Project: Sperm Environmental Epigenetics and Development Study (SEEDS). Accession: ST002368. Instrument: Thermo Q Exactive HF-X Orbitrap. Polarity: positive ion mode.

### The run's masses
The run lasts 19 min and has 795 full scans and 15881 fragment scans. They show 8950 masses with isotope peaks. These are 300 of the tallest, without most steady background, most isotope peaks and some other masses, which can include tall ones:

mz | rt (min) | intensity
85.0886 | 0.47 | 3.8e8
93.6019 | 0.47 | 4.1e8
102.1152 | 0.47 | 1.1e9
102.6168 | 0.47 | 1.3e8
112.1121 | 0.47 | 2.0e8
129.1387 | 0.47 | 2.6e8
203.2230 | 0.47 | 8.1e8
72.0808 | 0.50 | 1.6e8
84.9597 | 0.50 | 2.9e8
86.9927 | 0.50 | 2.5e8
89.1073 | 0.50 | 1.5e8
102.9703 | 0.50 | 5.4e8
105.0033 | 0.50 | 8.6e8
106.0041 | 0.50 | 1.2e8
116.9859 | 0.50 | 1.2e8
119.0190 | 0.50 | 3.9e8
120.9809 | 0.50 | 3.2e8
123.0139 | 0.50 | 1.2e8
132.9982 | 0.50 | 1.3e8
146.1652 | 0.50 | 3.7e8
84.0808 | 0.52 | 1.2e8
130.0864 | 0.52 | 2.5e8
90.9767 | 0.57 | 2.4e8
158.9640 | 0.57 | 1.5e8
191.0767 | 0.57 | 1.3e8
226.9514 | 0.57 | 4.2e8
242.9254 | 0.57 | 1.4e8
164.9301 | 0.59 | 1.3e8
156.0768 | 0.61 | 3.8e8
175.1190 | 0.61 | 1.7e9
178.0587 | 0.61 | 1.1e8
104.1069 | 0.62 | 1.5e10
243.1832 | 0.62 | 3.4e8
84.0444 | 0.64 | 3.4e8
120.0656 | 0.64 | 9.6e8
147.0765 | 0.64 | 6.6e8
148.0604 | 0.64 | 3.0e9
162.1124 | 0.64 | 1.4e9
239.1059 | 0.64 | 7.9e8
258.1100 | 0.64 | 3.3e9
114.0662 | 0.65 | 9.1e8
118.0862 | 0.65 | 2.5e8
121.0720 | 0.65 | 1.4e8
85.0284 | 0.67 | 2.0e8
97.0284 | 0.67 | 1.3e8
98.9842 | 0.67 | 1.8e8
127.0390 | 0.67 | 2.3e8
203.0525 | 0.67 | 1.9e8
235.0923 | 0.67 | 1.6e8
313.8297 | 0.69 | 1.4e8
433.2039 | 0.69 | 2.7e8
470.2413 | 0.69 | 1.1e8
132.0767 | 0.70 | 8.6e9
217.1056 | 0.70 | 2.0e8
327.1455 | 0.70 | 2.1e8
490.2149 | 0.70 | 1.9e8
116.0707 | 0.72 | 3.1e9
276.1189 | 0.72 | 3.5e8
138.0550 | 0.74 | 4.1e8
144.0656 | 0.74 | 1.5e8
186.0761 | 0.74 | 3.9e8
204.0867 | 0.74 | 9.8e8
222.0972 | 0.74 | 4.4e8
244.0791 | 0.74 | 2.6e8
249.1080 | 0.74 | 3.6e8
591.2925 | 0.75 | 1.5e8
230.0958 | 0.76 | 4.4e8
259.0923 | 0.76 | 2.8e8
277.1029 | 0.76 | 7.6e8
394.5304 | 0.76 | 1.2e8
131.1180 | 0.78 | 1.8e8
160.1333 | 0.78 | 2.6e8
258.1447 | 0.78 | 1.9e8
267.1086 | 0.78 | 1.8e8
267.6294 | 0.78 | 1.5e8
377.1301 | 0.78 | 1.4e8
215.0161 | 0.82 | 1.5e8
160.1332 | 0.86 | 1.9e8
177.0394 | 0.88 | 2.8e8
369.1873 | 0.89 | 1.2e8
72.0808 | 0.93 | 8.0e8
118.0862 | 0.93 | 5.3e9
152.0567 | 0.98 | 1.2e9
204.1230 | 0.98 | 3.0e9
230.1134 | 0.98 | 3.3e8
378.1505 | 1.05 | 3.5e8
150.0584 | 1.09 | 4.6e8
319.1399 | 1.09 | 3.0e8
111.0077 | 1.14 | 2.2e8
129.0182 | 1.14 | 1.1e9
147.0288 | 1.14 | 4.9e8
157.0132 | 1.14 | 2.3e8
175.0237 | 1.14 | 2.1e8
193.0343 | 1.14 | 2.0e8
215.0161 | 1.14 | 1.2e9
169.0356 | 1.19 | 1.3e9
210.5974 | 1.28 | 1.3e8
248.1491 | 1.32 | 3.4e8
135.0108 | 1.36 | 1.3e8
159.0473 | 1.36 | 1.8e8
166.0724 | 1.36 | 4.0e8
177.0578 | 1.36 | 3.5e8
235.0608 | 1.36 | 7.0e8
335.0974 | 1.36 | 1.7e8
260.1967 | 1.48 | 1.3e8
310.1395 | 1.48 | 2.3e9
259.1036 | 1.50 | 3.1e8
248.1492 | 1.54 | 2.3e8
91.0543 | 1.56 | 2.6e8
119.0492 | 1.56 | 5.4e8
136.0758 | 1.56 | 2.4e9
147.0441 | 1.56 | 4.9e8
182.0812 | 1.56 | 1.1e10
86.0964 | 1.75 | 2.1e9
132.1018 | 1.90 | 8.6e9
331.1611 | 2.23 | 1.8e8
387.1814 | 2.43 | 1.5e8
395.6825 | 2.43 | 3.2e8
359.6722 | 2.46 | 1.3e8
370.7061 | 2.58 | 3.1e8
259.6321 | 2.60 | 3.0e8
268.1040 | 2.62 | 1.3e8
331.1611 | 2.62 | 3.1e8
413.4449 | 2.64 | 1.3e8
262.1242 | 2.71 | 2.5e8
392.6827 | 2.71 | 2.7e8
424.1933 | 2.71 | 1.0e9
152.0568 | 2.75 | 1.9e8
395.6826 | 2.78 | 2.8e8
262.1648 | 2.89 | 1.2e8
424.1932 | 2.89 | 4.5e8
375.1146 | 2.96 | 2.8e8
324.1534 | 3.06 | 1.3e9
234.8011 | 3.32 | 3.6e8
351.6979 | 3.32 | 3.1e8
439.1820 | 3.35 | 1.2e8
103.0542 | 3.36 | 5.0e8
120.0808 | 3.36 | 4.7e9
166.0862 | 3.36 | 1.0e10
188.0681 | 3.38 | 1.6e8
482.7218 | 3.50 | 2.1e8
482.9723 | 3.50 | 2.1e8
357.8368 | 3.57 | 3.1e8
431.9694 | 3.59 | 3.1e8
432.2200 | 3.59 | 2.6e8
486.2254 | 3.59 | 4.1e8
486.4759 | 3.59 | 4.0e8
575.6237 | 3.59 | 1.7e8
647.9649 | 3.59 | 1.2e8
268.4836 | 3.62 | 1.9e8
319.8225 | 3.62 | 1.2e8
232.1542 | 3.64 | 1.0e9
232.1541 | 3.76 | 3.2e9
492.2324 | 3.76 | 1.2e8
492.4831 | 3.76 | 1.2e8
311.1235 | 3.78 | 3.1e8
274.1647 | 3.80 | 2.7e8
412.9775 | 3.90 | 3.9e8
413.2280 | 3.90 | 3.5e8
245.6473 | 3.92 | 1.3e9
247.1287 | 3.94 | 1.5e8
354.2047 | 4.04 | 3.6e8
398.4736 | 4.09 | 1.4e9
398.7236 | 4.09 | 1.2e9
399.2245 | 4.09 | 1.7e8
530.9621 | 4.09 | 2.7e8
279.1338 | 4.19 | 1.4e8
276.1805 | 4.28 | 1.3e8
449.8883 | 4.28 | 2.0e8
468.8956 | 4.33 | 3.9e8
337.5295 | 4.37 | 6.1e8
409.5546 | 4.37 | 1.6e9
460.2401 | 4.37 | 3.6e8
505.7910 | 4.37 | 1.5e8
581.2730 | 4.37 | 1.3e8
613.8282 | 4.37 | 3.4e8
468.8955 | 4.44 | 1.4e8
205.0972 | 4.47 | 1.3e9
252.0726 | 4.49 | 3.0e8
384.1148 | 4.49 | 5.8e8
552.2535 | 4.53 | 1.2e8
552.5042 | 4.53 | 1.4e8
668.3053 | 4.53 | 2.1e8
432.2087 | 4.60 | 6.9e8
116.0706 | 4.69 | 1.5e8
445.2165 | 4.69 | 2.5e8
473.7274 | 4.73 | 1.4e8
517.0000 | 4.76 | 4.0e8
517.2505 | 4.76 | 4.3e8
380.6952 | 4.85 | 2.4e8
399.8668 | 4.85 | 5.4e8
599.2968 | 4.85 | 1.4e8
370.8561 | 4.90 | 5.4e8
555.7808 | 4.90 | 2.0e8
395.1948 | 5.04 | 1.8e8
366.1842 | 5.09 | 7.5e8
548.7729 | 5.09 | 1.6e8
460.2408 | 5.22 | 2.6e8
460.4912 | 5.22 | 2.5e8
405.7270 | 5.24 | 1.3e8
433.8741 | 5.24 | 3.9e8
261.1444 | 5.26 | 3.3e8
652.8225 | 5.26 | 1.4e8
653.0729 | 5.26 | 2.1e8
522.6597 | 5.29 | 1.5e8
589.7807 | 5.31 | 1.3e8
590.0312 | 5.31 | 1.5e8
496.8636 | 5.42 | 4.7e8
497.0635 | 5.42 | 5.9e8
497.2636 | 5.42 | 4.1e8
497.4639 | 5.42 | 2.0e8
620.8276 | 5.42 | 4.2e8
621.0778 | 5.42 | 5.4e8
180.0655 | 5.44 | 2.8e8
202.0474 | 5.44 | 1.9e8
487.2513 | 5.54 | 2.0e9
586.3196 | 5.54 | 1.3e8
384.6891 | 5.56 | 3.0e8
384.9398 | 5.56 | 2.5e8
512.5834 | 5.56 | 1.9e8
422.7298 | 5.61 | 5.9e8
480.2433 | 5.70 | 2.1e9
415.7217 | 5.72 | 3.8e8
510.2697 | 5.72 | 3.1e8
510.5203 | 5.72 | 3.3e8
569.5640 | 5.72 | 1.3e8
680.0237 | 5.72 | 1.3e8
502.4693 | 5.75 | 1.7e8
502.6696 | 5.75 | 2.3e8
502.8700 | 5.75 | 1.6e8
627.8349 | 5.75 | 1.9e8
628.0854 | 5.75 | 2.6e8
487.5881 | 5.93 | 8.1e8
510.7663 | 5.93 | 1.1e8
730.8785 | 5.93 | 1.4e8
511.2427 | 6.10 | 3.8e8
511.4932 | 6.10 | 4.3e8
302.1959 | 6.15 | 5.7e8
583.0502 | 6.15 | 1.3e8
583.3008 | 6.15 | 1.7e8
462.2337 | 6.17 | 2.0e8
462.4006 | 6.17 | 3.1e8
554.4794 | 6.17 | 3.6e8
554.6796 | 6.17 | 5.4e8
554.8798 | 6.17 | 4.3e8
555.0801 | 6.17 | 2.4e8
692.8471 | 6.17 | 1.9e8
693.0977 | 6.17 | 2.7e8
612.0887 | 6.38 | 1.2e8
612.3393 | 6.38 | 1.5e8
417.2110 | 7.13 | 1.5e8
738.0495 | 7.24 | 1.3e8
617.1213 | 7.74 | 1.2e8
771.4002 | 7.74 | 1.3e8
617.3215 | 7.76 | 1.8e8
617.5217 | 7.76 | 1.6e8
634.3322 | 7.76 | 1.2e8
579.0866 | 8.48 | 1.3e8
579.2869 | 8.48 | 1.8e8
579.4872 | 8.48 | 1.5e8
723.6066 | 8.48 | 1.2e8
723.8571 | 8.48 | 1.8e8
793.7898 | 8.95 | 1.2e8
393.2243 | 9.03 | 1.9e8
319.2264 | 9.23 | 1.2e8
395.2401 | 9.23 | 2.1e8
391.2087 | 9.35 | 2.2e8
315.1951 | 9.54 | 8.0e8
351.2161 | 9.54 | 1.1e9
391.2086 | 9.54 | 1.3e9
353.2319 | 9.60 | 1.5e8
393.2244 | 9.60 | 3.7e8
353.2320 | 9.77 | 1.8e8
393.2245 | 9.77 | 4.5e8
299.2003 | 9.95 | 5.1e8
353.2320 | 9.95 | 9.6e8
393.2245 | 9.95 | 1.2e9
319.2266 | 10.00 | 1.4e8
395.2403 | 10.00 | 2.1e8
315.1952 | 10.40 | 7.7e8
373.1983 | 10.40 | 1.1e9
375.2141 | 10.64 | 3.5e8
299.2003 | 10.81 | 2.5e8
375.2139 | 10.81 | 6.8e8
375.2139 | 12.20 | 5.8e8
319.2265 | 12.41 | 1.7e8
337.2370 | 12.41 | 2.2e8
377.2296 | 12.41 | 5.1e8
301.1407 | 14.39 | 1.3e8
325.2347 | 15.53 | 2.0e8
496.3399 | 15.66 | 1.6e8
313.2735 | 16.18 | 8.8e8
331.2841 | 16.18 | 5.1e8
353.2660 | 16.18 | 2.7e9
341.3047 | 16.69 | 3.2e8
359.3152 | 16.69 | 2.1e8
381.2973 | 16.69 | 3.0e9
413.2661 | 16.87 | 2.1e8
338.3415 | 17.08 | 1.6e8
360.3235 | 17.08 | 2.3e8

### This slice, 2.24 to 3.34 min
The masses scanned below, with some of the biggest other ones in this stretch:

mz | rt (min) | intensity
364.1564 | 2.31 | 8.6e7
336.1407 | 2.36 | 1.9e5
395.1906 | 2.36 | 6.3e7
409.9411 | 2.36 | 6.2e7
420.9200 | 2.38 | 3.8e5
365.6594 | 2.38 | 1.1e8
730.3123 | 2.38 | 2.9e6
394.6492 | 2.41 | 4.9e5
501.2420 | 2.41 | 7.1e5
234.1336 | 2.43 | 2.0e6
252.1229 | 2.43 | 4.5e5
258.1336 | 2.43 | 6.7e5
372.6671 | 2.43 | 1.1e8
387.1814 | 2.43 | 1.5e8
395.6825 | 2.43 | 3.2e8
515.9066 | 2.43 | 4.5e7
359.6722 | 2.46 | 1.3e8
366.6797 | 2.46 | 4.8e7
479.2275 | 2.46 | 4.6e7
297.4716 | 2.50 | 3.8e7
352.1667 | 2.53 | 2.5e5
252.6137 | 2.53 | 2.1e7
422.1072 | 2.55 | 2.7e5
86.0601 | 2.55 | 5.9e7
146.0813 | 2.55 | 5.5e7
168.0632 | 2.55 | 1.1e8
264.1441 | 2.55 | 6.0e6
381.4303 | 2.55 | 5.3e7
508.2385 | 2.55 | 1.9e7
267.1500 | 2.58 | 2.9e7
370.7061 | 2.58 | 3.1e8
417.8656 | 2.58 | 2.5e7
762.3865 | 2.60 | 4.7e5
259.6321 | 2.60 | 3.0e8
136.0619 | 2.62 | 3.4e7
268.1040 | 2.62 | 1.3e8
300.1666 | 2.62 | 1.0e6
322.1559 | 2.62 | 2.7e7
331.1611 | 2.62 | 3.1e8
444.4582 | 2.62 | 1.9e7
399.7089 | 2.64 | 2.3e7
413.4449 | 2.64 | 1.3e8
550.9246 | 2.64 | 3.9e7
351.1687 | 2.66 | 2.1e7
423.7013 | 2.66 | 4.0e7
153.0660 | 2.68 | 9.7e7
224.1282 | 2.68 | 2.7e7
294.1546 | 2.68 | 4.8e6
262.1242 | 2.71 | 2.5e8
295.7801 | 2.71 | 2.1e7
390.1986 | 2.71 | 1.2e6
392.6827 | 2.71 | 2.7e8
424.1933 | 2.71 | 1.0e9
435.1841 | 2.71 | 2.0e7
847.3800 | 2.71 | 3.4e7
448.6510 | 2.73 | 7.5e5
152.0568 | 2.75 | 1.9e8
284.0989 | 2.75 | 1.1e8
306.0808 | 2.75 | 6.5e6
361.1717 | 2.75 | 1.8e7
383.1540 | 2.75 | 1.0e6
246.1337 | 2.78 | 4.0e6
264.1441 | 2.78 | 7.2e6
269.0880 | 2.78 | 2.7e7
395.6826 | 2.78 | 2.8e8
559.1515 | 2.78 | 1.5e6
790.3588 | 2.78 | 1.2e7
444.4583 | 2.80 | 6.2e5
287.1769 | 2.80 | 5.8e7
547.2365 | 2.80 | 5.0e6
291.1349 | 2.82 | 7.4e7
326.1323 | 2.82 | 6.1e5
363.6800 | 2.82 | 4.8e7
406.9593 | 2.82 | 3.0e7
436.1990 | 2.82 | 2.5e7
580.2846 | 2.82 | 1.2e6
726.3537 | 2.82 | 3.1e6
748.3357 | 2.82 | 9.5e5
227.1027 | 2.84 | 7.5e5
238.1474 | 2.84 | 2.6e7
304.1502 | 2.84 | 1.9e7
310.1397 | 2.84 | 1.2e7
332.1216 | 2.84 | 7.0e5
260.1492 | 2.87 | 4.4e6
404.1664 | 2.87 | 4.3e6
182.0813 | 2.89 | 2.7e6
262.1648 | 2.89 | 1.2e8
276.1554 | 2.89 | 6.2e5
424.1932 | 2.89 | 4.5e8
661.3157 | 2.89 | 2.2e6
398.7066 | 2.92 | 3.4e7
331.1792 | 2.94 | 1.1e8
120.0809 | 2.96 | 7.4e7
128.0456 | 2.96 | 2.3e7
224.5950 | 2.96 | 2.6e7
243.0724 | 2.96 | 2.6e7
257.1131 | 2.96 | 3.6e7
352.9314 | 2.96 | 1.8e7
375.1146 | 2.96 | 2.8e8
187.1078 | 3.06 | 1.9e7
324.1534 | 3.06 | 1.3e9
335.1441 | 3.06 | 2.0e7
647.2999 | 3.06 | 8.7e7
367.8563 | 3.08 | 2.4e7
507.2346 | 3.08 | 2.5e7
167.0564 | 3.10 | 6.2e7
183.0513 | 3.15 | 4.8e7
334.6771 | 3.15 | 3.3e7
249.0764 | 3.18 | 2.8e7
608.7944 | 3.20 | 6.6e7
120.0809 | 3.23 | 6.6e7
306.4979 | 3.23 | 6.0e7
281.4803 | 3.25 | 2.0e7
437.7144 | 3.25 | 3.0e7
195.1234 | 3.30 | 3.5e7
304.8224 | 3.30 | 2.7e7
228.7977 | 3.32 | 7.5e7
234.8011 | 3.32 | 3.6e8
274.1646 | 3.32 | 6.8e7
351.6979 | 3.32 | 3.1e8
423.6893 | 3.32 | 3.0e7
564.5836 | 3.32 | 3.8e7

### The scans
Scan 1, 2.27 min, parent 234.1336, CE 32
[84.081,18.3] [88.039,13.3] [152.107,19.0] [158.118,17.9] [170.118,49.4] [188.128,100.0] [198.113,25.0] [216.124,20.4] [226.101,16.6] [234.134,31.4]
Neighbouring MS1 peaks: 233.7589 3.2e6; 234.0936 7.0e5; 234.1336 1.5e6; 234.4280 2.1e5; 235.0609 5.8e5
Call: C10H20NO5+; most likely C10H19NO5 as [M+H]+. No structure assigned. Confidence 0.98. Class: Carboxylic acids and derivatives.
Structure candidates for C10H19NO5 [M+H]+, most likely first: CC(C)CC(NC(C(=O)O)C(C)O)C(=O)O 0.15; other 0.85
Peak assignments: 234.134 C10H20NO5+ (precursor); 216.124 C10H18NO4+ (H2O lost); 198.113 C10H16NO3+ (2 H2O lost); 188.128 C9H18NO3+ (CH2O2 lost); 170.118 C9H16NO2+ (CH2O2 + H2O lost); 158.118 C8H16NO2+ (C2H4O3 lost); 152.107 C9H14NO+; 88.039 C3H6NO2+ (C7H14O3 lost); 84.081 C5H10N+ (C5H10O5 lost)

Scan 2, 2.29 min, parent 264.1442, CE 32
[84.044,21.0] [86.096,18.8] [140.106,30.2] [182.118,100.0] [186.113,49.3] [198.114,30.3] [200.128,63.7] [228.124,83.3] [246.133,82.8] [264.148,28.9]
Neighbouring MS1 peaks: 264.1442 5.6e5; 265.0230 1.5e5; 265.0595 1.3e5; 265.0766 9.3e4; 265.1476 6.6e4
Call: Level 3: related to the [M+H]+ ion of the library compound, CC(C)CC(NC(C=O)C(O)C(O)C(O)CO)C(=O)O, with -CH2O (-30.0106 Da). Formula C11H21NO6, [M+H]+. The formula is firmer than the structure.
Peak assignments: 246.133 C11H20NO5+ (H2O lost); 228.124 C11H18NO4+ (2 H2O lost); 200.128 C10H18NO3+ (CH2O2 + H2O lost); 186.113 C9H16NO3+ (C2H6O3 lost); 182.118 C10H16NO2+; 140.106 C8H14NO+ (C3H8O5 lost); 86.096 C5H12N+ (C6H10O6 lost); 84.044 C4H6NO+ (C7H16O5 lost)

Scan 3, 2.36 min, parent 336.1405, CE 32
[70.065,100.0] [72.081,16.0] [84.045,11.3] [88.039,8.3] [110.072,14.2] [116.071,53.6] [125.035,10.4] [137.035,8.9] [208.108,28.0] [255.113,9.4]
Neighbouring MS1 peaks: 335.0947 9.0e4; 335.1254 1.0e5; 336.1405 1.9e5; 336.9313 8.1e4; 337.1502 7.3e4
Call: Small ions: 125.035 C5H5N2O2+, 116.071 C5H10NO2+, 110.072 C5H8N3+, 88.039 C3H6NO2+, 84.045 C4H6NO+, 72.081 C4H10N+, 70.065 C4H8N+. Formula candidates: C12H22N3O8+ 0.41.

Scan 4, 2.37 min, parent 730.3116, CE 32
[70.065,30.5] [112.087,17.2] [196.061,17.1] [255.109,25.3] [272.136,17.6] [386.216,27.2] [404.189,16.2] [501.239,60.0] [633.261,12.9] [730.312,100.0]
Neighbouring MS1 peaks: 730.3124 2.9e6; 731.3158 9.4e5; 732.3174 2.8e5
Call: C27H44N11O13+; most likely C27H43N11O13 as [M+H]+. No structure assigned. Confidence 0.97. Class: Peptidomimetics.
Structure candidates for C27H43N11O13 [M+H]+, most likely first: N=C(N)NCCCC(NC(=O)C(CC(=O)O)NC(=O)C(CC(=O)O)NC(=O)C(N)CC(N)=O)C(=O)NC(CC(N)=O)C(=O)N1CCCC1C(=O)O (in silico) 0.11; other 0.89
Peak assignments: 730.312 C27H44N11O13+ (precursor); 386.216 C15H28N7O5+; 272.136 C10H18N5O4+; 196.061 C9H10NO4+; 112.087 C5H10N3+; 70.065 C4H8N+

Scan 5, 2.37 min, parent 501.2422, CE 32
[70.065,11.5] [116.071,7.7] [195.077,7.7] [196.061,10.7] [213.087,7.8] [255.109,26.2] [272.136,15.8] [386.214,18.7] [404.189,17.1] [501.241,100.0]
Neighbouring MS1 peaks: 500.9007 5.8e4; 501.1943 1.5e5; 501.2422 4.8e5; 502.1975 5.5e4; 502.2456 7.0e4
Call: C19H33N8O8+; most likely C19H32N8O8 as [M+H]+. No structure assigned. Confidence 1.00. Class: Polypeptides.
Structure candidates for C19H32N8O8 [M+H]+, most likely first: N=C(N)NCCCC(NC(=O)C(N)CC(=O)O)C(=O)NC(CC(N)=O)C(=O)N1CCCC1C(=O)O (in silico) 0.21; other 0.79
Peak assignments: 501.241 C19H33N8O8+ (precursor); 404.189 C14H26N7O7+ (C5H7NO lost); 386.214 C15H28N7O5+ (C4H5NO3 lost); 272.136 C10H18N5O4+; 255.109 C10H15N4O4+; 213.087 C9H13N2O4+; 196.061 C9H10NO4+; 195.077 C9H11N2O3+; 116.071 C5H10NO2+; 70.065 C4H8N+

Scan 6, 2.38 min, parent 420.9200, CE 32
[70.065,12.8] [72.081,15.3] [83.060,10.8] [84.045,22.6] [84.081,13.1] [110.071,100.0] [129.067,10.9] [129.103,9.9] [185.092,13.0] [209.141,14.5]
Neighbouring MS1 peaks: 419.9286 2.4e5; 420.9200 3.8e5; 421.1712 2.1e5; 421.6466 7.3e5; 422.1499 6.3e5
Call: Small ions: 110.071 C5H8N3+, 84.081 C5H10N+, 84.045 C4H6NO+, 83.060 C4H7N2+, 72.081 C4H10N+, 70.065 C4H8N+. The spectrum may be mixed.

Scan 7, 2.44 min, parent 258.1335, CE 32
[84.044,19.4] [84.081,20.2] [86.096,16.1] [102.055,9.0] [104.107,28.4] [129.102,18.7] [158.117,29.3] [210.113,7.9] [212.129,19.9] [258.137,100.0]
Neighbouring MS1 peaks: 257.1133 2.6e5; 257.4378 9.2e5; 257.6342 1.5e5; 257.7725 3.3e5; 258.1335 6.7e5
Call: Mass differences fit CH2O2 to 212.129. Formula candidates: C12H20NO5+ 0.87. The first would be C12H19NO5 as [M+H]+. If C12H20NO5+: assigned ions: 212.129 C11H18NO3+, 210.113 C11H16NO3+, 158.117 C8H16NO2+, 104.107 C5H14NO+, 102.055 C4H8NO2+, 86.096 C5H12N+, 84.081 C5H10N+, 84.044 C4H6NO+. The spectrum may be mixed.

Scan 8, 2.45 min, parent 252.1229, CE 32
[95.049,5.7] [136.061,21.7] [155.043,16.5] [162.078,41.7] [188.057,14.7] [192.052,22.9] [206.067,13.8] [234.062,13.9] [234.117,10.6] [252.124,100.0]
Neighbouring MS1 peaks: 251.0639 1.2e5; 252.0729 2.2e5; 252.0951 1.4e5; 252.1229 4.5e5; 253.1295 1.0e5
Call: Small ions: 162.078 C7H8N5+, 95.049 C6H7O+.

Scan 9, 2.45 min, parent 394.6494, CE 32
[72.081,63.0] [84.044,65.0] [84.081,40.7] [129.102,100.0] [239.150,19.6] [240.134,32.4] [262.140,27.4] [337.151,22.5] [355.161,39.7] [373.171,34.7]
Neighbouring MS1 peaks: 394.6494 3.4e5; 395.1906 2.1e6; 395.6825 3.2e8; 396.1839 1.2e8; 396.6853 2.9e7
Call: Small ions: 129.102 C6H13N2O+, 84.081 C5H10N+, 84.044 C4H6NO+, 72.081 C4H10N+. The spectrum may be mixed.

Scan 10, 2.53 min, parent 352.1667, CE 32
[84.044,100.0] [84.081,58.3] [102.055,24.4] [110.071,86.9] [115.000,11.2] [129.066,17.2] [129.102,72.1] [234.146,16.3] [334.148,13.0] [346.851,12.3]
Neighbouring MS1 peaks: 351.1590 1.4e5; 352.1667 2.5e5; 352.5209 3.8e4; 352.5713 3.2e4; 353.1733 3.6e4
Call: Small ions: 129.102 C6H13N2O+, 129.066 C5H9N2O2+, 110.071 C5H8N3+, 102.055 C4H8NO2+, 84.081 C5H10N+, 84.044 C4H6NO+.

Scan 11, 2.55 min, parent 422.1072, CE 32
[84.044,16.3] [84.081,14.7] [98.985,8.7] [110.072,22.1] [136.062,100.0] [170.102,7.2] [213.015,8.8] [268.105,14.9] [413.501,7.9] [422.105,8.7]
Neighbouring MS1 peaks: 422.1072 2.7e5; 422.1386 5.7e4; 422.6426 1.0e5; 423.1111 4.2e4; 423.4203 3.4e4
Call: Small ions: 136.062 C5H6N5+, 110.072 C5H8N3+, 84.081 C5H10N+, 84.044 C4H6NO+. Formula candidates: C18H17N5NaO6+ 0.17.

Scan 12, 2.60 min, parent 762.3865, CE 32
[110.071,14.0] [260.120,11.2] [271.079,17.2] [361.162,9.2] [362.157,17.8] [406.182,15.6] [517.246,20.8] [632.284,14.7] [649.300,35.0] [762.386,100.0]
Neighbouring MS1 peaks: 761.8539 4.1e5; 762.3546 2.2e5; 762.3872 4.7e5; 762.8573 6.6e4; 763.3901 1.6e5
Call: C31H53N11NaO10+; most likely C31H53N11O10 as [M+Na]+. No structure assigned. Confidence 0.86. Class: Polypeptides. This ion alone may not settle the call. The spectrum may be mixed.
Peak assignments: 762.386 C31H53N11NaO10+ (precursor); 110.071 C5H8N3+

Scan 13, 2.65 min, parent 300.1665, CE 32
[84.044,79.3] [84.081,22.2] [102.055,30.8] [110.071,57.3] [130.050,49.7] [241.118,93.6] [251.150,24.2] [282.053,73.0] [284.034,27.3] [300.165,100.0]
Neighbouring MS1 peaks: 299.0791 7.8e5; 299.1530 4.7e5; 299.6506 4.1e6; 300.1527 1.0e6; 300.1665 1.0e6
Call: Small ions: 110.071 C5H8N3+, 84.081 C5H10N+, 84.044 C4H6NO+. The spectrum may be mixed.

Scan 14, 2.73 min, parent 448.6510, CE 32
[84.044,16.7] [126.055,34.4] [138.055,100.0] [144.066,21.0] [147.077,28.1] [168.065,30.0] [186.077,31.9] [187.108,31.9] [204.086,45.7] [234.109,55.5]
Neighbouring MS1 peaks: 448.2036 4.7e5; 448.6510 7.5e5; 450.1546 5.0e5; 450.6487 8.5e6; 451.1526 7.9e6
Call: Small ions: 147.077 C5H11N2O3+, 144.066 C6H10NO3+, 138.055 C7H8NO2+, 126.055 C6H8NO2+, 84.044 C4H6NO+.

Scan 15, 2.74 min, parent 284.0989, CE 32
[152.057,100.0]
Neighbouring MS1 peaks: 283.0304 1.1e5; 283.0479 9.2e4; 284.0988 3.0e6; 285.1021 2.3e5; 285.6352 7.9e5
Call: C10H14N5O5+; most likely C10H13N5O5 as [M+H]+. No structure assigned. Confidence 0.97. Class: Purine nucleosides.
Structure candidates for C10H13N5O5 [M+H]+, most likely first: Guanosine, Nc1nc2c(ncn2C2OC(CO)C(O)C2O)c(=O)[nH]1 0.28; Crotonoside, Nc1nc(O)nc2c1ncn2C1OC(CO)C(O)C1O 0.04; other 0.68
Peak assignments: 152.057 C5H6N5O+ (C5H8O4 lost)

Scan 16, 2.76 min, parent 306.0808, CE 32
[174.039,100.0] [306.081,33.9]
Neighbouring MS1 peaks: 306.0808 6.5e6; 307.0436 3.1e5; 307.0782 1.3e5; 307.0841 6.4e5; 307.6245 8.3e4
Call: Comes out with scan 15, and the two masses fit one molecule, C10H13N5O5, as [M+H]+ there and [M+Na]+ here. [M+Na]+ of C10H13N5O5; a weak lead is Guanosine, Nc1nc2c(ncn2C2OC(CO)C(O)C2O)c(=O)[nH]1 or something close to it. Confidence 0.52.
Structure candidates for C10H13N5O5 [M+Na]+, most likely first: Guanosine, Nc1nc2c(ncn2C2OC(CO)C(O)C2O)c(=O)[nH]1 0.48; Crotonoside, Nc1nc(O)nc2c1ncn2C1OC(CO)C(O)C1O 0.07; 7-beta-Ribofuranosylguanine, Nc1nc2ncn(C3OC(CO)C(O)C3O)c2c(=O)[nH]1 0.05; other 0.40
Peak assignments: 306.081 C10H13N5NaO5+ (precursor); 174.039 C5H5N5NaO+ (C5H8O4 lost)

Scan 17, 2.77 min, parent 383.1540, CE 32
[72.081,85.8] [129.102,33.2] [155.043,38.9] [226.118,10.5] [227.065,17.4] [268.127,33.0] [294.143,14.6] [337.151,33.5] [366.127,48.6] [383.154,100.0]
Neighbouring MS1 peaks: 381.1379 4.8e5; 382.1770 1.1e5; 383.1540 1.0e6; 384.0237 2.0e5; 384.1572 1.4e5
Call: C14H24N4NaO7+; most likely C14H24N4O7 as [M+Na]+. No structure assigned. Confidence 0.97.
Peak assignments: 383.154 C14H24N4NaO7+ (precursor); 366.127 C14H21N3NaO7+ (NH3 lost); 294.143 C12H21N3NaO4+ (C2H3NO3 lost); 268.127 C10H19N3NaO4+ (C4H5NO3 lost); 155.043 C4H8N2NaO3+; 129.102 C6H13N2O+; 72.081 C4H10N+

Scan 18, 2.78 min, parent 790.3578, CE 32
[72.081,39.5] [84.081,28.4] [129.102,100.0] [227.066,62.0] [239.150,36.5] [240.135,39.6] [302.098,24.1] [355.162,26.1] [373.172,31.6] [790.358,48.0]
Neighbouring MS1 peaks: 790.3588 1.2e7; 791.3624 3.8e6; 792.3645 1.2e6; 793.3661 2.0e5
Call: C31H52N9O15+; most likely C31H51N9O15 as [M+H]+. No structure assigned. Confidence 0.94.
Peak assignments: 790.358 C31H52N9O15+ (precursor); 302.098 C11H16N3O7+; 240.135 C11H18N3O3+; 239.150 C11H19N4O2+; 227.066 C9H11N2O5+; 129.102 C6H13N2O+; 84.081 C5H10N+; 72.081 C4H10N+

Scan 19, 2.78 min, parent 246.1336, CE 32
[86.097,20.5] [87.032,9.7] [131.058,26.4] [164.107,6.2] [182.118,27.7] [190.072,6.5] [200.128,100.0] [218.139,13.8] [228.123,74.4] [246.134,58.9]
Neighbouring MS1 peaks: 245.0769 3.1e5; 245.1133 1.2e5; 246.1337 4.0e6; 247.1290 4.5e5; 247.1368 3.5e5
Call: The ion is C11H20NO5+. Confidence 1.00. Class: Carboxylic acids and derivatives.
Peak assignments: 246.134 C11H20NO5+ (precursor); 228.123 C11H18NO4+ (H2O lost); 218.139 C10H20NO4+ (CO lost); 200.128 C10H18NO3+ (CH2O2 lost); 190.072 C7H12NO5+ (C4H8 lost); 182.118 C10H16NO2+ (CH2O2 + H2O lost); 164.107 C10H14NO+; 86.097 C5H12N+ (C6H8O5 lost)

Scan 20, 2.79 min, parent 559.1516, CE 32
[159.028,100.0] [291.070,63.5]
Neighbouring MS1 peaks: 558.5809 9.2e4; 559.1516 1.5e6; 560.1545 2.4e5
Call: The ion is C20H24N8NaO10+. Confidence 0.99.
Peak assignments: 291.070 C10H12N4NaO5+

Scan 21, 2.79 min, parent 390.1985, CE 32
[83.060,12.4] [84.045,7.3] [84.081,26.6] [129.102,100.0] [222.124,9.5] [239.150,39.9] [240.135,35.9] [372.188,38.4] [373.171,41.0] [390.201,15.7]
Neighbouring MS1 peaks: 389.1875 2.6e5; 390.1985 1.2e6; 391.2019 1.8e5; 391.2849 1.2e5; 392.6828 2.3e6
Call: The ion is C15H28N5O7+. Confidence 1.00. Class: Polypeptides.
Peak assignments: 390.201 C15H28N5O7+ (precursor); 373.171 C15H25N4O7+ (NH3 lost); 372.188 C15H26N5O6+ (H2O lost); 240.135 C11H18N3O3+ (C4H10N2O4 lost); 239.150 C11H19N4O2+ (C4H9NO5 lost); 222.124 C11H16N3O2+ (C4H12N2O5 lost); 129.102 C6H13N2O+; 84.081 C5H10N+; 84.045 C4H6NO+; 83.060 C4H7N2+

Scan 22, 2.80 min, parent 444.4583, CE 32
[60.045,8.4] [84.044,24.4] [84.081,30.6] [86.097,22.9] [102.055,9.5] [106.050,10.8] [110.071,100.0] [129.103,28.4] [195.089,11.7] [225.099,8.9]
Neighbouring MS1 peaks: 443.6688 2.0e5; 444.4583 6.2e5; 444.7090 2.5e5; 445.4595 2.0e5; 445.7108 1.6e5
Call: Small ions: 129.103 C6H13N2O+, 110.071 C5H8N3+, 106.050 C3H8NO3+, 102.055 C4H8NO2+, 86.097 C5H12N+, 84.081 C5H10N+, 84.044 C4H6NO+, 60.045 C2H6NO+.

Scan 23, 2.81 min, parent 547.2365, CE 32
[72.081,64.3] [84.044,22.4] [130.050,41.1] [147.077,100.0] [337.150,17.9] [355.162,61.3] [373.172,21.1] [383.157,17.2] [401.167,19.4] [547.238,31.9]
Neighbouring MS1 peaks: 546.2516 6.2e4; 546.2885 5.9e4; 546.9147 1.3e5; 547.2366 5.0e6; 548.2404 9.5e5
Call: C21H35N6O11+; most likely C21H34N6O11 as [M+H]+. No structure assigned. Confidence 0.95. Class: Polypeptides.
Structure candidates for C21H34N6O11 [M+H]+, most likely first: CC(C)C(NC(=O)CNC(=O)C(CC(=O)O)NC(=O)C(N)CCC(=O)O)C(=O)NC(CCC(N)=O)C(=O)O (in silico) 0.13; other 0.87
Peak assignments: 547.238 C21H35N6O11+ (precursor); 401.167 C16H25N4O8+ (C5H10N2O3 lost); 383.157 C16H23N4O7+ (C5H12N2O4 lost); 355.162 C15H23N4O6+ (C6H12N2O5 lost); 147.077 C5H11N2O3+; 130.050 C5H8NO3+; 84.044 C4H6NO+; 72.081 C4H10N+

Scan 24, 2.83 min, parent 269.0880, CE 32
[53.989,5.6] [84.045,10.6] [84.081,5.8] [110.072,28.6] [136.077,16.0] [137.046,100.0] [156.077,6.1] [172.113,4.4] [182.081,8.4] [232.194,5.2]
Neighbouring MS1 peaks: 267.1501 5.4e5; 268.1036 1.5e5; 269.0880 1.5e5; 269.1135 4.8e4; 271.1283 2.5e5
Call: [M+H]+ of C10H12N4O5, probably Inosine, O=c1nc[nH]c2c1ncn2C1OC(CO)C(O)C1O. Confidence 0.72.
Structure candidates for C10H12N4O5 [M+H]+, most likely first: Inosine, O=c1nc[nH]c2c1ncn2C1OC(CO)C(O)C1O 0.72; Allopurinol riboside, OCC1OC(n2ncc3c(O)ncnc32)C(O)C1O 0.10; other 0.18
Peak assignments: 182.081 C9H12NO3+ (CHN3O2 lost); 156.077 C6H10N3O2+ (C4H3NO3 lost); 137.046 C5H5N4O+ (*n1cnc2c(=O)nc[nH]c21); 136.077 C8H10NO+ (C2H3N3O4 lost); 110.072 C5H8N3+ (C5H5NO5 lost); 84.081 C5H10N+ (C5H3N3O5 lost); 84.045 C4H6NO+ (C6H7N3O4 lost)

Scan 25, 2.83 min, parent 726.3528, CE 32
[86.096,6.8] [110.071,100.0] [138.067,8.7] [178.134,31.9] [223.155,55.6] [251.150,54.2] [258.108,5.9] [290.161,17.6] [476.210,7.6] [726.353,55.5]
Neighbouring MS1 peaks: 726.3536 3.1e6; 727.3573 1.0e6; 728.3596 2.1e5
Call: C29H48N11O11+; most likely C29H47N11O11 as [M+H]+. No structure assigned. Confidence 0.99. Class: Polypeptides.
Structure candidates for C29H47N11O11 [M+H]+, most likely first: CC(C)CC(NC(=O)C(N)Cc1cnc[nH]1)C(=O)NCC(=O)NCC(=O)NC(CO)C(=O)NC(CCC(N)=O)C(=O)NC(CCC(N)=O)C(=O)O (in silico) 0.11; other 0.89
Peak assignments: 726.353 C29H48N11O11+ (precursor); 476.210 C17H30N7O9+; 290.161 C14H20N5O2+; 258.108 C10H16N3O5+; 223.155 C11H19N4O+; 178.134 C10H16N3+; 138.067 C6H8N3O+; 110.071 C5H8N3+; 86.096 C5H12N+

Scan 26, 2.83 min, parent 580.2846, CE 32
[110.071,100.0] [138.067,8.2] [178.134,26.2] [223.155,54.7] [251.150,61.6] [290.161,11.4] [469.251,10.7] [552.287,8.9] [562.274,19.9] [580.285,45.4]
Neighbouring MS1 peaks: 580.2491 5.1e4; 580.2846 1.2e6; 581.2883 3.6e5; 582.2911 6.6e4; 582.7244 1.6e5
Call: C24H38N9O8+; most likely C24H37N9O8 as [M+H]+. No structure assigned. Confidence 0.95. Class: Carboxylic acids and derivatives.
Peak assignments: 580.285 C24H38N9O8+ (precursor); 562.274 C24H36N9O7+ (H2O lost); 552.287 C23H38N9O7+ (CO lost); 469.251 C19H33N8O6+ (C5H5NO2 lost); 290.161 C14H20N5O2+; 251.150 C12H19N4O2+; 223.155 C11H19N4O+; 178.134 C10H16N3+; 138.067 C6H8N3O+; 110.071 C5H8N3+

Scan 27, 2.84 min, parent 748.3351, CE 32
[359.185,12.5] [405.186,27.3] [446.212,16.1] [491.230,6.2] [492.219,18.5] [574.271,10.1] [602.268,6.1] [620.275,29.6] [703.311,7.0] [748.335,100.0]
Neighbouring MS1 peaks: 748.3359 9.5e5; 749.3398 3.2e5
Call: Elutes with scan 25, and the two masses fit one molecule, C29H47N11O11, as [M+H]+ there and [M+Na]+ here. So this ion is probably C29H47N11NaO11+.
Peak assignments: 748.335 C29H47N11NaO11+ (precursor); 703.311 C28H44N10NaO10+ (CH3NO lost)

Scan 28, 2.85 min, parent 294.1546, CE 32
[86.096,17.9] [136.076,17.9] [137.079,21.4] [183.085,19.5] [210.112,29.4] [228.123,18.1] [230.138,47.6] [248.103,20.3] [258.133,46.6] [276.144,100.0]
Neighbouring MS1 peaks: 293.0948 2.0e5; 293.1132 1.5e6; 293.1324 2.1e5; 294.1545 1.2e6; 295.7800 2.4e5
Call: C12H24NO7+; most likely C12H23NO7 as [M+H]+. No structure assigned. Confidence 0.99.
Structure candidates for C12H23NO7 [M+H]+, most likely first: CC(C)CC(NCC(=O)C(O)C(O)C(O)CO)C(=O)O 0.07; CC(C)CC(NC(C=O)C(O)C(O)C(O)CO)C(=O)O 0.04; other 0.89
Peak assignments: 276.144 C12H22NO6+ (H2O lost); 258.133 C12H20NO5+ (2 H2O lost); 230.138 C11H20NO4+ (CH2O2 + H2O lost); 228.123 C11H18NO4+; 210.112 C11H16NO3+; 136.076 C8H10NO+; 86.096 C5H12N+

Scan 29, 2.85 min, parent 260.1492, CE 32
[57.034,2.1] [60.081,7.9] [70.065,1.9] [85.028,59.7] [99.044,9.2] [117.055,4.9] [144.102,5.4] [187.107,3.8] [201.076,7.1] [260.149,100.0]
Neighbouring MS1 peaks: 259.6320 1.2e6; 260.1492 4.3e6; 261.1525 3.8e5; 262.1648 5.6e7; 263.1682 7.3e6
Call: Level 3: CAR 5:1;O | C12H21NO5 | [M+H]+.
Peak assignments: 260.149 C12H22NO5+ (precursor); 201.076 C9H13O5+ (C3H9N lost); 144.102 C7H14NO2+ (C5H8O3 lost); 117.055 C5H9O3+ (C7H13NO2 lost); 99.044 C5H7O2+ (C7H15NO3 lost); 85.028 C4H5O2+ (C8H17NO3 lost); 60.081 C3H10N+

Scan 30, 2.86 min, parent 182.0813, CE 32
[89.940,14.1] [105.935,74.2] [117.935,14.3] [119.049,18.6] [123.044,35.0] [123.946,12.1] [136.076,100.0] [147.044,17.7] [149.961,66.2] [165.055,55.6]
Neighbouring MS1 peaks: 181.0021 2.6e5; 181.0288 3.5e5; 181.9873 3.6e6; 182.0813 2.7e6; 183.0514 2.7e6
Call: Tyrosine, NC(Cc1ccc(O)cc1)C(=O)O; C9H11NO3, [M+H]+. No standard was run. Confidence 0.99.
Structure candidates for C9H11NO3 [M+H]+, most likely first: Tyrosine, NC(Cc1ccc(O)cc1)C(=O)O 0.99; other 0.01
Peak assignments: 165.055 C9H9O3+ (NH3 lost); 147.044 C9H7O2+ (H2O + NH3 lost); 136.076 C8H10NO+ tyrosine immonium; 123.044 C7H7O2+ (C2H5NO lost); 119.049 C8H7O+ (CH5NO2 lost)

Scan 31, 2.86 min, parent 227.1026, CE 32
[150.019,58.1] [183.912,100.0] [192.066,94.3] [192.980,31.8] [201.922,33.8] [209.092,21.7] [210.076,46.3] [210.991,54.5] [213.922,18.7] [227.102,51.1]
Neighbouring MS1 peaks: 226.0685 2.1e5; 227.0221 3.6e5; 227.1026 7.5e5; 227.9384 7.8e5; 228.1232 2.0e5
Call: Ion formula probably C10H15N2O4+.

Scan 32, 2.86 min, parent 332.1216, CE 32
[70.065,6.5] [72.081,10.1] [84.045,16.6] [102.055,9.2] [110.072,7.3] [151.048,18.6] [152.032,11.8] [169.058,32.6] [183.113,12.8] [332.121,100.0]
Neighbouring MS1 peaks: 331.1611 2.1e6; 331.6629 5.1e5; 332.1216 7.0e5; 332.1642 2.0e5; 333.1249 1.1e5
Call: [M+Na]+ of C14H19N3O5; a weak lead is tyrosylglutamine, NC(=O)CCC(NC(=O)C(N)Cc1ccc(O)cc1)C(=O)O or something close to it. Confidence 0.59. The spectrum may be mixed.
Peak assignments: 332.121 C14H19N3NaO5+ (precursor); 183.113 C9H15N2O2+ (C5H4NNaO3 lost); 169.058 C5H10N2NaO3+ (C9H9NO2 lost); 152.032 C5H7NNaO3+ (C9H12N2O2 lost); 151.048 C5H8N2NaO2+ (C9H11NO3 lost); 110.072 C5H8N3+; 102.055 C4H8NO2+; 84.045 C4H6NO+; 72.081 C4H10N+; 70.065 C4H8N+

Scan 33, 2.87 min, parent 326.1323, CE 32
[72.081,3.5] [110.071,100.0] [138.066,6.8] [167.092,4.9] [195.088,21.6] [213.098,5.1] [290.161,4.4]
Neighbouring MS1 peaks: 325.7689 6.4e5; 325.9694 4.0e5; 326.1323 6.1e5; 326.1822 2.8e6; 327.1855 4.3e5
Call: C12H21N3NaO6+; most likely C12H21N3O6 as [M+Na]+. No structure assigned. This ion alone may not settle the call. Confidence 0.93.
Peak assignments: 167.092 C6H15O5+ (C6H6N3NaO lost); 138.066 C6H8N3O+ (C6H13NaO5 lost); 110.071 C5H8N3+

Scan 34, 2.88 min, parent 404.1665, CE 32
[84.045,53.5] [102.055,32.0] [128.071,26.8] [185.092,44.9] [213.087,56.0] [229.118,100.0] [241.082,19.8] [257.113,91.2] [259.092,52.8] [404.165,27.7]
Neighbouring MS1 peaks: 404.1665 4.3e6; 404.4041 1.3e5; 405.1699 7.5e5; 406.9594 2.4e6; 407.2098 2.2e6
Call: C16H26N3O9+; most likely C16H25N3O9 as [M+H]+. No structure assigned. Confidence 0.77.
Peak assignments: 404.165 C16H26N3O9+ (precursor); 259.092 C10H15N2O6+ (C6H11NO3 lost); 257.113 C11H17N2O5+ (C5H9NO4 lost); 241.082 C10H13N2O5+ (C6H13NO4 lost); 229.118 C10H17N2O4+ (C6H9NO5 lost); 213.087 C9H13N2O4+ (C7H13NO5 lost); 185.092 C8H13N2O3+; 128.071 C6H10NO2+; 102.055 C4H8NO2+; 84.045 C4H6NO+

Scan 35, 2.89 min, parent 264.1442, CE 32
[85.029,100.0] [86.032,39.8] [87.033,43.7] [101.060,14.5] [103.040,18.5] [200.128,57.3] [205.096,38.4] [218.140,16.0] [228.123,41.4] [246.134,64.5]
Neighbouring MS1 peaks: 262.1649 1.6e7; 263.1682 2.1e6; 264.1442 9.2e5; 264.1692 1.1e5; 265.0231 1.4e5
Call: [M+H]+ of CAR 4:0;O2, C11H21NO6 (rule-based lipid annotation).
Peak assignments: 246.134 C11H20NO5+ (H2O lost); 228.123 C11H18NO4+ (2 H2O lost); 218.140 C10H20NO4+ (CH2O2 lost); 200.128 C10H18NO3+ (CH2O2 + H2O lost); 103.040 C4H7O3+ (C7H15NO3 lost); 101.060 C5H9O2+ (C6H13NO4 lost); 85.029 C4H5O2+ (C7H17NO4 lost)

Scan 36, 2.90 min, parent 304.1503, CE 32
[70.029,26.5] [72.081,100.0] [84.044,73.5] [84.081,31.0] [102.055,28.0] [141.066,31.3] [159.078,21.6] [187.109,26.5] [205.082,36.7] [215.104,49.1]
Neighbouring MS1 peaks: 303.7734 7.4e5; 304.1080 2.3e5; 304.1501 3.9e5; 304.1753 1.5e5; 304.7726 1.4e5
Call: Appears at about the same time as scan 33, and together they fit one molecule, C12H21N3O6, as [M+Na]+ there and [M+H]+ here. So this ion is probably C12H22N3O6+.
Peak assignments: 215.104 C9H15N2O4+ (C3H7NO2 lost); 205.082 C7H13N2O5+ (C5H9NO lost); 141.066 C6H9N2O2+ (C6H13NO4 lost); 102.055 C4H8NO2+; 84.081 C5H10N+; 84.044 C4H6NO+; 72.081 C4H10N+; 70.029 C3H4NO+

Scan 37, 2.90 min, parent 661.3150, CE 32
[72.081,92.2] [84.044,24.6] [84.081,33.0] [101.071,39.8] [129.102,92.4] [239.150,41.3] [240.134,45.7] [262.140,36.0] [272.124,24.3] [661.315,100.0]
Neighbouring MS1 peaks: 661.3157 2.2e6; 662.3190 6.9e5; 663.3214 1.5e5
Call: C26H45N8O12+; most likely C26H44N8O12 as [M+H]+. No structure assigned. Confidence 0.98.
Structure candidates for C26H44N8O12 [M+H]+, most likely first: CC(C)C(NC(=O)CNC(=O)C(N)CC(=O)O)C(=O)NC(CCC(N)=O)C(=O)NC(CCCCN)C(=O)NC(CC(=O)O)C(=O)O (in silico) 0.11; other 0.89
Peak assignments: 661.315 C26H45N8O12+ (precursor); 272.124 C11H18N3O5+; 262.140 C10H20N3O5+; 240.134 C11H18N3O3+; 239.150 C11H19N4O2+; 129.102 C6H13N2O+; 101.071 C4H9N2O+; 84.081 C5H10N+; 84.044 C4H6NO+; 72.081 C4H10N+

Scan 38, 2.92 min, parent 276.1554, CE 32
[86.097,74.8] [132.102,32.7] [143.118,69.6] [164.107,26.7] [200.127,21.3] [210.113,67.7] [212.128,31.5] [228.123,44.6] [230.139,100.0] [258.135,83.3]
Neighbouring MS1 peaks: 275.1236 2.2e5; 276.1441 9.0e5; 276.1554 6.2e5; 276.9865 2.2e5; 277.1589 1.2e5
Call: Ion formula probably C11H22N3O5+. The call may need more than this one scan. The spectrum may be mixed.

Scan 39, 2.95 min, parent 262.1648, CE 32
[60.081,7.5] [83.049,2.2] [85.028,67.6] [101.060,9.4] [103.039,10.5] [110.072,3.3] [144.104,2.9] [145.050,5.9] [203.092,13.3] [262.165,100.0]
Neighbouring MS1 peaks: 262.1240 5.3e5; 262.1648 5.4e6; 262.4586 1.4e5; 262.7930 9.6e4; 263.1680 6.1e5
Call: Lipid: CAR 5:0;O (C12H23NO5, [M+H]+).
Peak assignments: 262.165 C12H24NO5+ (precursor); 203.092 C9H15O5+ (C3H9N lost); 145.050 C6H9O4+ (C6H15NO lost); 103.039 C4H7O3+ (C8H17NO2 lost); 101.060 C5H9O2+ (C7H15NO3 lost); 85.028 C4H5O2+ (C8H19NO3 lost); 60.081 C3H10N+

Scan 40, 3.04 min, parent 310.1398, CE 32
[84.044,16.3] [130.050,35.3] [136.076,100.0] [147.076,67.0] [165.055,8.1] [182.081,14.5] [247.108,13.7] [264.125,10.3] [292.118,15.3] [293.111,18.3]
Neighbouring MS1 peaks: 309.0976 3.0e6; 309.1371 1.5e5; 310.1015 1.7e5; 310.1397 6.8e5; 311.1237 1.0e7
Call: Appears at about the same time as scan 32, and the two masses fit one molecule, C14H19N3O5, as [M+Na]+ there and [M+H]+ here. That would make the ion C14H20N3O5+.
Peak assignments: 247.108 C13H15N2O3+ (CH5NO2 lost); 182.081 C9H12NO3+ (C5H8N2O2 lost); 165.055 C9H9O3+ (C5H11N3O2 lost); 147.076 C5H11N2O3+ (C9H9NO2 lost); 136.076 C8H10NO+ (C6H10N2O4 lost); 130.050 C5H8NO3+ (C9H12N2O2 lost); 84.044 C4H6NO+

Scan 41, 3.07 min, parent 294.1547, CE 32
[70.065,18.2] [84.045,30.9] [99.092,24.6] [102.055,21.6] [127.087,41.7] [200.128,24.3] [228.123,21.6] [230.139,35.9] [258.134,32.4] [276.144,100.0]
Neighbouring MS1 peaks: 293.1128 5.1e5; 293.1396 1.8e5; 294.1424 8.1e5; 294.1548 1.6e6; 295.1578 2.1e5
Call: C12H24NO7+; most likely C12H23NO7 as [M+H]+. No structure assigned. Confidence 0.96. Class: Carboxylic acids and derivatives.
Structure candidates for C12H23NO7 [M+H]+, most likely first: CC(C)CC(NC(C=O)C(O)C(O)C(O)CO)C(=O)O 0.13; CCC(C)C(NC(C=O)C(O)C(O)C(O)CO)C(=O)O (in silico) 0.09; other 0.78
Peak assignments: 276.144 C12H22NO6+ (H2O lost); 258.134 C12H20NO5+ (2 H2O lost); 230.139 C11H20NO4+ (CH2O2 + H2O lost); 228.123 C11H18NO4+; 200.128 C10H18NO3+ (C2H6O4 lost); 102.055 C4H8NO2+ (C8H16O5 lost); 84.045 C4H6NO+; 70.065 C4H8N+

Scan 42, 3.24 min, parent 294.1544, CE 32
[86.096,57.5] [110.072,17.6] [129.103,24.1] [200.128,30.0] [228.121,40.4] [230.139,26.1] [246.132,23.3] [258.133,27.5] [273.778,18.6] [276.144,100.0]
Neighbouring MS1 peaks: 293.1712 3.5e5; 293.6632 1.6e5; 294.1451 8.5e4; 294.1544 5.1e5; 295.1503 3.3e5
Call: The ion is C12H24NO7+. Confidence 0.99.
Peak assignments: 276.144 C12H22NO6+ (H2O lost); 258.133 C12H20NO5+ (2 H2O lost); 230.139 C11H20NO4+ (CH2O2 + H2O lost); 200.128 C10H18NO3+ (C2H6O4 lost); 86.096 C5H12N+

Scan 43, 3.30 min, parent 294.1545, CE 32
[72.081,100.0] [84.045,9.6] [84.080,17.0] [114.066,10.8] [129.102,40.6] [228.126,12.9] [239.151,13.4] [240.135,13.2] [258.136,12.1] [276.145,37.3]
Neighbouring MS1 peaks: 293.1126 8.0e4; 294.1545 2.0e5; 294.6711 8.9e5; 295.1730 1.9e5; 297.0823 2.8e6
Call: C12H24NO7+; most likely C12H23NO7 as [M+H]+. No structure assigned. Confidence 0.79. The spectrum may be mixed.
Peak assignments: 276.145 C12H22NO6+ (H2O lost); 84.080 C5H10N+; 84.045 C4H6NO+; 72.081 C4H10N+

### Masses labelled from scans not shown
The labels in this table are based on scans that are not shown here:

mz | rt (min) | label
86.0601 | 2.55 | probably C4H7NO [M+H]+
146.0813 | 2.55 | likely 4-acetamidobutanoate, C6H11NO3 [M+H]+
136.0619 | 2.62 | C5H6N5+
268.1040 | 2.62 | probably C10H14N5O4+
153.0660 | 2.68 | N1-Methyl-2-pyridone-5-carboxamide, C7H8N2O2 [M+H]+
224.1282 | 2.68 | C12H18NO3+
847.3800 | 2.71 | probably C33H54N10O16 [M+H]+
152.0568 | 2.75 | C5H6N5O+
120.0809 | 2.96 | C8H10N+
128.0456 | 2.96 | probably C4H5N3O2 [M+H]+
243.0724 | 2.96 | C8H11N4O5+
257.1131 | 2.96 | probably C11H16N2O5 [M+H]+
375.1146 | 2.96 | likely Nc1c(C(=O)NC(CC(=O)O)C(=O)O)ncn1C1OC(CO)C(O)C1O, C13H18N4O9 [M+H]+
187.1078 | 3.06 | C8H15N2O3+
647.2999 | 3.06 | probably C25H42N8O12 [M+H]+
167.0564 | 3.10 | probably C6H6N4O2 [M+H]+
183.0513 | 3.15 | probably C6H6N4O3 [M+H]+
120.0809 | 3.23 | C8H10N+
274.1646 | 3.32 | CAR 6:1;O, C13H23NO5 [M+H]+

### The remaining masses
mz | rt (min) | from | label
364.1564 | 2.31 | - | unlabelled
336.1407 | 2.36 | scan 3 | unlabelled
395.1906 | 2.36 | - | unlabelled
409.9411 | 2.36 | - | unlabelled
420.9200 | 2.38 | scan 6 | unlabelled
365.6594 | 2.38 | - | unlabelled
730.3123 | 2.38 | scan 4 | probably C27H43N11O13 [M+H]+
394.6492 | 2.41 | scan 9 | unlabelled
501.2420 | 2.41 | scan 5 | probably C19H32N8O8 [M+H]+
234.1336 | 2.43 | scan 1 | probably C10H19NO5 [M+H]+
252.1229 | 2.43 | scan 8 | unlabelled
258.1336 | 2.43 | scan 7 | unlabelled
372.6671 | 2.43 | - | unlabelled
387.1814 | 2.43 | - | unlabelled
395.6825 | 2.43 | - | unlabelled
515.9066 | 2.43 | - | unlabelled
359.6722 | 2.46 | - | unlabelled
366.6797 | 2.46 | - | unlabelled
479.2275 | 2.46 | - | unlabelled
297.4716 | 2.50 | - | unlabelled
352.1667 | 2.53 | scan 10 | unlabelled
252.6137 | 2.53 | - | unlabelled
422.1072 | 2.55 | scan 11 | unlabelled
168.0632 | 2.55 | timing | probably [M+Na]+ of the molecule that gives 146.0813 (likely 4-acetamidobutanoate)
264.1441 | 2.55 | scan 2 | probably C11H21NO6 [M+H]+
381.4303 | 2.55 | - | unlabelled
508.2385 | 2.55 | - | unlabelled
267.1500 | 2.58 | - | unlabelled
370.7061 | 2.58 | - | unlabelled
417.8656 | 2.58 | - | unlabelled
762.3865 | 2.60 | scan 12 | probably C31H53N11O10 [M+Na]+ (the spectrum may be mixed)
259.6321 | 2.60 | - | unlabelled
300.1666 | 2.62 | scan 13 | unlabelled
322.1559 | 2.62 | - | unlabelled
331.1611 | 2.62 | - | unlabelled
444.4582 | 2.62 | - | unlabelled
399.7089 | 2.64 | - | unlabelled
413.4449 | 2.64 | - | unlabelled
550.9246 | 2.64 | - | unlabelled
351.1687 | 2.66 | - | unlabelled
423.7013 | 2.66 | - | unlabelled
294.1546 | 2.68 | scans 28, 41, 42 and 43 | probably C12H23NO7 [M+H]+
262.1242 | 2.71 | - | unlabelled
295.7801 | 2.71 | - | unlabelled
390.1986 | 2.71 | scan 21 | C15H28N5O7+
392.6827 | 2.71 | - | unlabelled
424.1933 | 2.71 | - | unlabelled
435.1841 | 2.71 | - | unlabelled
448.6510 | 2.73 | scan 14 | unlabelled
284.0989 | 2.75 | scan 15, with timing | probably [M+H]+ of the molecule that gives 306.0808 (tentatively Guanosine or an isomer)
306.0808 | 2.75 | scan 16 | tentatively Guanosine or an isomer, C10H13N5O5 [M+Na]+
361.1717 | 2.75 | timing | probably [M+H]+ of the molecule that gives 383.1540 (C14H24N4O7)
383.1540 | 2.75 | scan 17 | probably C14H24N4O7 [M+Na]+
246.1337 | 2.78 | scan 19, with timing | probably [M+H-H2O]+ of the molecule that gives 264.1441 (CAR 4:0;O2)
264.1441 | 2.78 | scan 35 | CAR 4:0;O2, C11H21NO6 [M+H]+
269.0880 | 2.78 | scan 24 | likely Inosine, C10H12N4O5 [M+H]+
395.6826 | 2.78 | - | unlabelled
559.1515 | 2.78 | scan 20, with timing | probably [2M+Na]+ of the molecule that gives 269.0880 (likely Inosine)
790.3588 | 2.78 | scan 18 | probably C31H51N9O15 [M+H]+
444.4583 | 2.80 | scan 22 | unlabelled
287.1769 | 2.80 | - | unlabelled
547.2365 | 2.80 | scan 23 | probably C21H34N6O11 [M+H]+
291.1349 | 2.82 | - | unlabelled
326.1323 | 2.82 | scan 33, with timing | probably [M+Na]+ of the molecule that gives 304.1502 (C12H21N3O6)
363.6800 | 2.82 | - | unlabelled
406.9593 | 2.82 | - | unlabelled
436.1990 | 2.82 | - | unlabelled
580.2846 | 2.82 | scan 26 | probably C24H37N9O8 [M+H]+
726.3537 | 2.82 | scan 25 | probably C29H47N11O11 [M+H]+
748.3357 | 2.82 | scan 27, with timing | probably [M+Na]+ of the molecule that gives 726.3537 (C29H47N11O11)
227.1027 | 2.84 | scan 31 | tentatively C10H15N2O4+
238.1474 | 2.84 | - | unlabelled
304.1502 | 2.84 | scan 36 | probably C12H21N3O6 [M+H]+
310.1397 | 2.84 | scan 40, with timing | probably [M+H]+ of the molecule that gives 332.1216 (tentatively tyrosylglutamine or an isomer)
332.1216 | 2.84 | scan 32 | tentatively tyrosylglutamine or an isomer, C14H19N3O5 [M+Na]+ (the spectrum may be mixed)
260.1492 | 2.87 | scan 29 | CAR 5:1;O, C12H21NO5 [M+H]+
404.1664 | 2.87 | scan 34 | probably C16H25N3O9 [M+H]+
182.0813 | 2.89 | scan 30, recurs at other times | Tyrosine, C9H11NO3 [M+H]+ (perhaps background, or a peak's tail)
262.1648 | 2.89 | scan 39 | CAR 5:0;O, C12H23NO5 [M+H]+
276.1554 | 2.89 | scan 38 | tentatively C11H22N3O5+ (the spectrum may be mixed)
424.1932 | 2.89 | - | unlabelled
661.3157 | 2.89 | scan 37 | probably C26H44N8O12 [M+H]+
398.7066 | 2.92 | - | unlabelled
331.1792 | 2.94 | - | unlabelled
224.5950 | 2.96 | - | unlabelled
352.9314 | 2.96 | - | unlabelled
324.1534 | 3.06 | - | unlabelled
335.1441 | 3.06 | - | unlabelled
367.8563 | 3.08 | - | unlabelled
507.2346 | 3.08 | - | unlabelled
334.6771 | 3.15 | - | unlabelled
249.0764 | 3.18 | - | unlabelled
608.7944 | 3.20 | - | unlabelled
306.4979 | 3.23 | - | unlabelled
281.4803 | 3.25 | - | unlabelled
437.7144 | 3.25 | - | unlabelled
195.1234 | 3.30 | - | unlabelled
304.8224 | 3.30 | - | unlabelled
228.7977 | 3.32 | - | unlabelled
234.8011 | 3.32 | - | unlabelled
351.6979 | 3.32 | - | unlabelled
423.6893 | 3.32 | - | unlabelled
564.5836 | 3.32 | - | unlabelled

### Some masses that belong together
- At 2.55 min, 2 masses probably come from one molecule, likely 4-acetamidobutanoate (C6H11NO3): 146.0813 [M+H]+ and 168.0632 [M+Na]+.
- At 2.75 min, 2 masses probably come from one molecule, tentatively Guanosine or an isomer (C10H13N5O5): 306.0808 [M+Na]+ and 284.0989 [M+H]+.
- At 2.75 min, 2 masses probably come from one molecule, C14H24N4O7: 383.1540 [M+Na]+ and 361.1717 [M+H]+.
- At 2.78 min, 2 masses probably come from one molecule, likely Inosine (C10H12N4O5): 269.0880 [M+H]+ and 559.1515 [2M+Na]+.
- At 2.78 min, 2 masses probably come from one molecule, CAR 4:0;O2 (C11H21NO6): 264.1441 [M+H]+ and 246.1337 [M+H-H2O]+.
- At 2.82 min, 2 masses probably come from one molecule, C29H47N11O11: 726.3537 [M+H]+ and 748.3357 [M+Na]+.
- At 2.84 min, 2 masses probably come from one molecule, tentatively tyrosylglutamine or an isomer (C14H19N3O5): 332.1216 [M+Na]+ and 310.1397 [M+H]+.
- At 2.84 min, 2 masses probably come from one molecule, C12H21N3O6: 304.1502 [M+H]+ and 326.1323 [M+Na]+.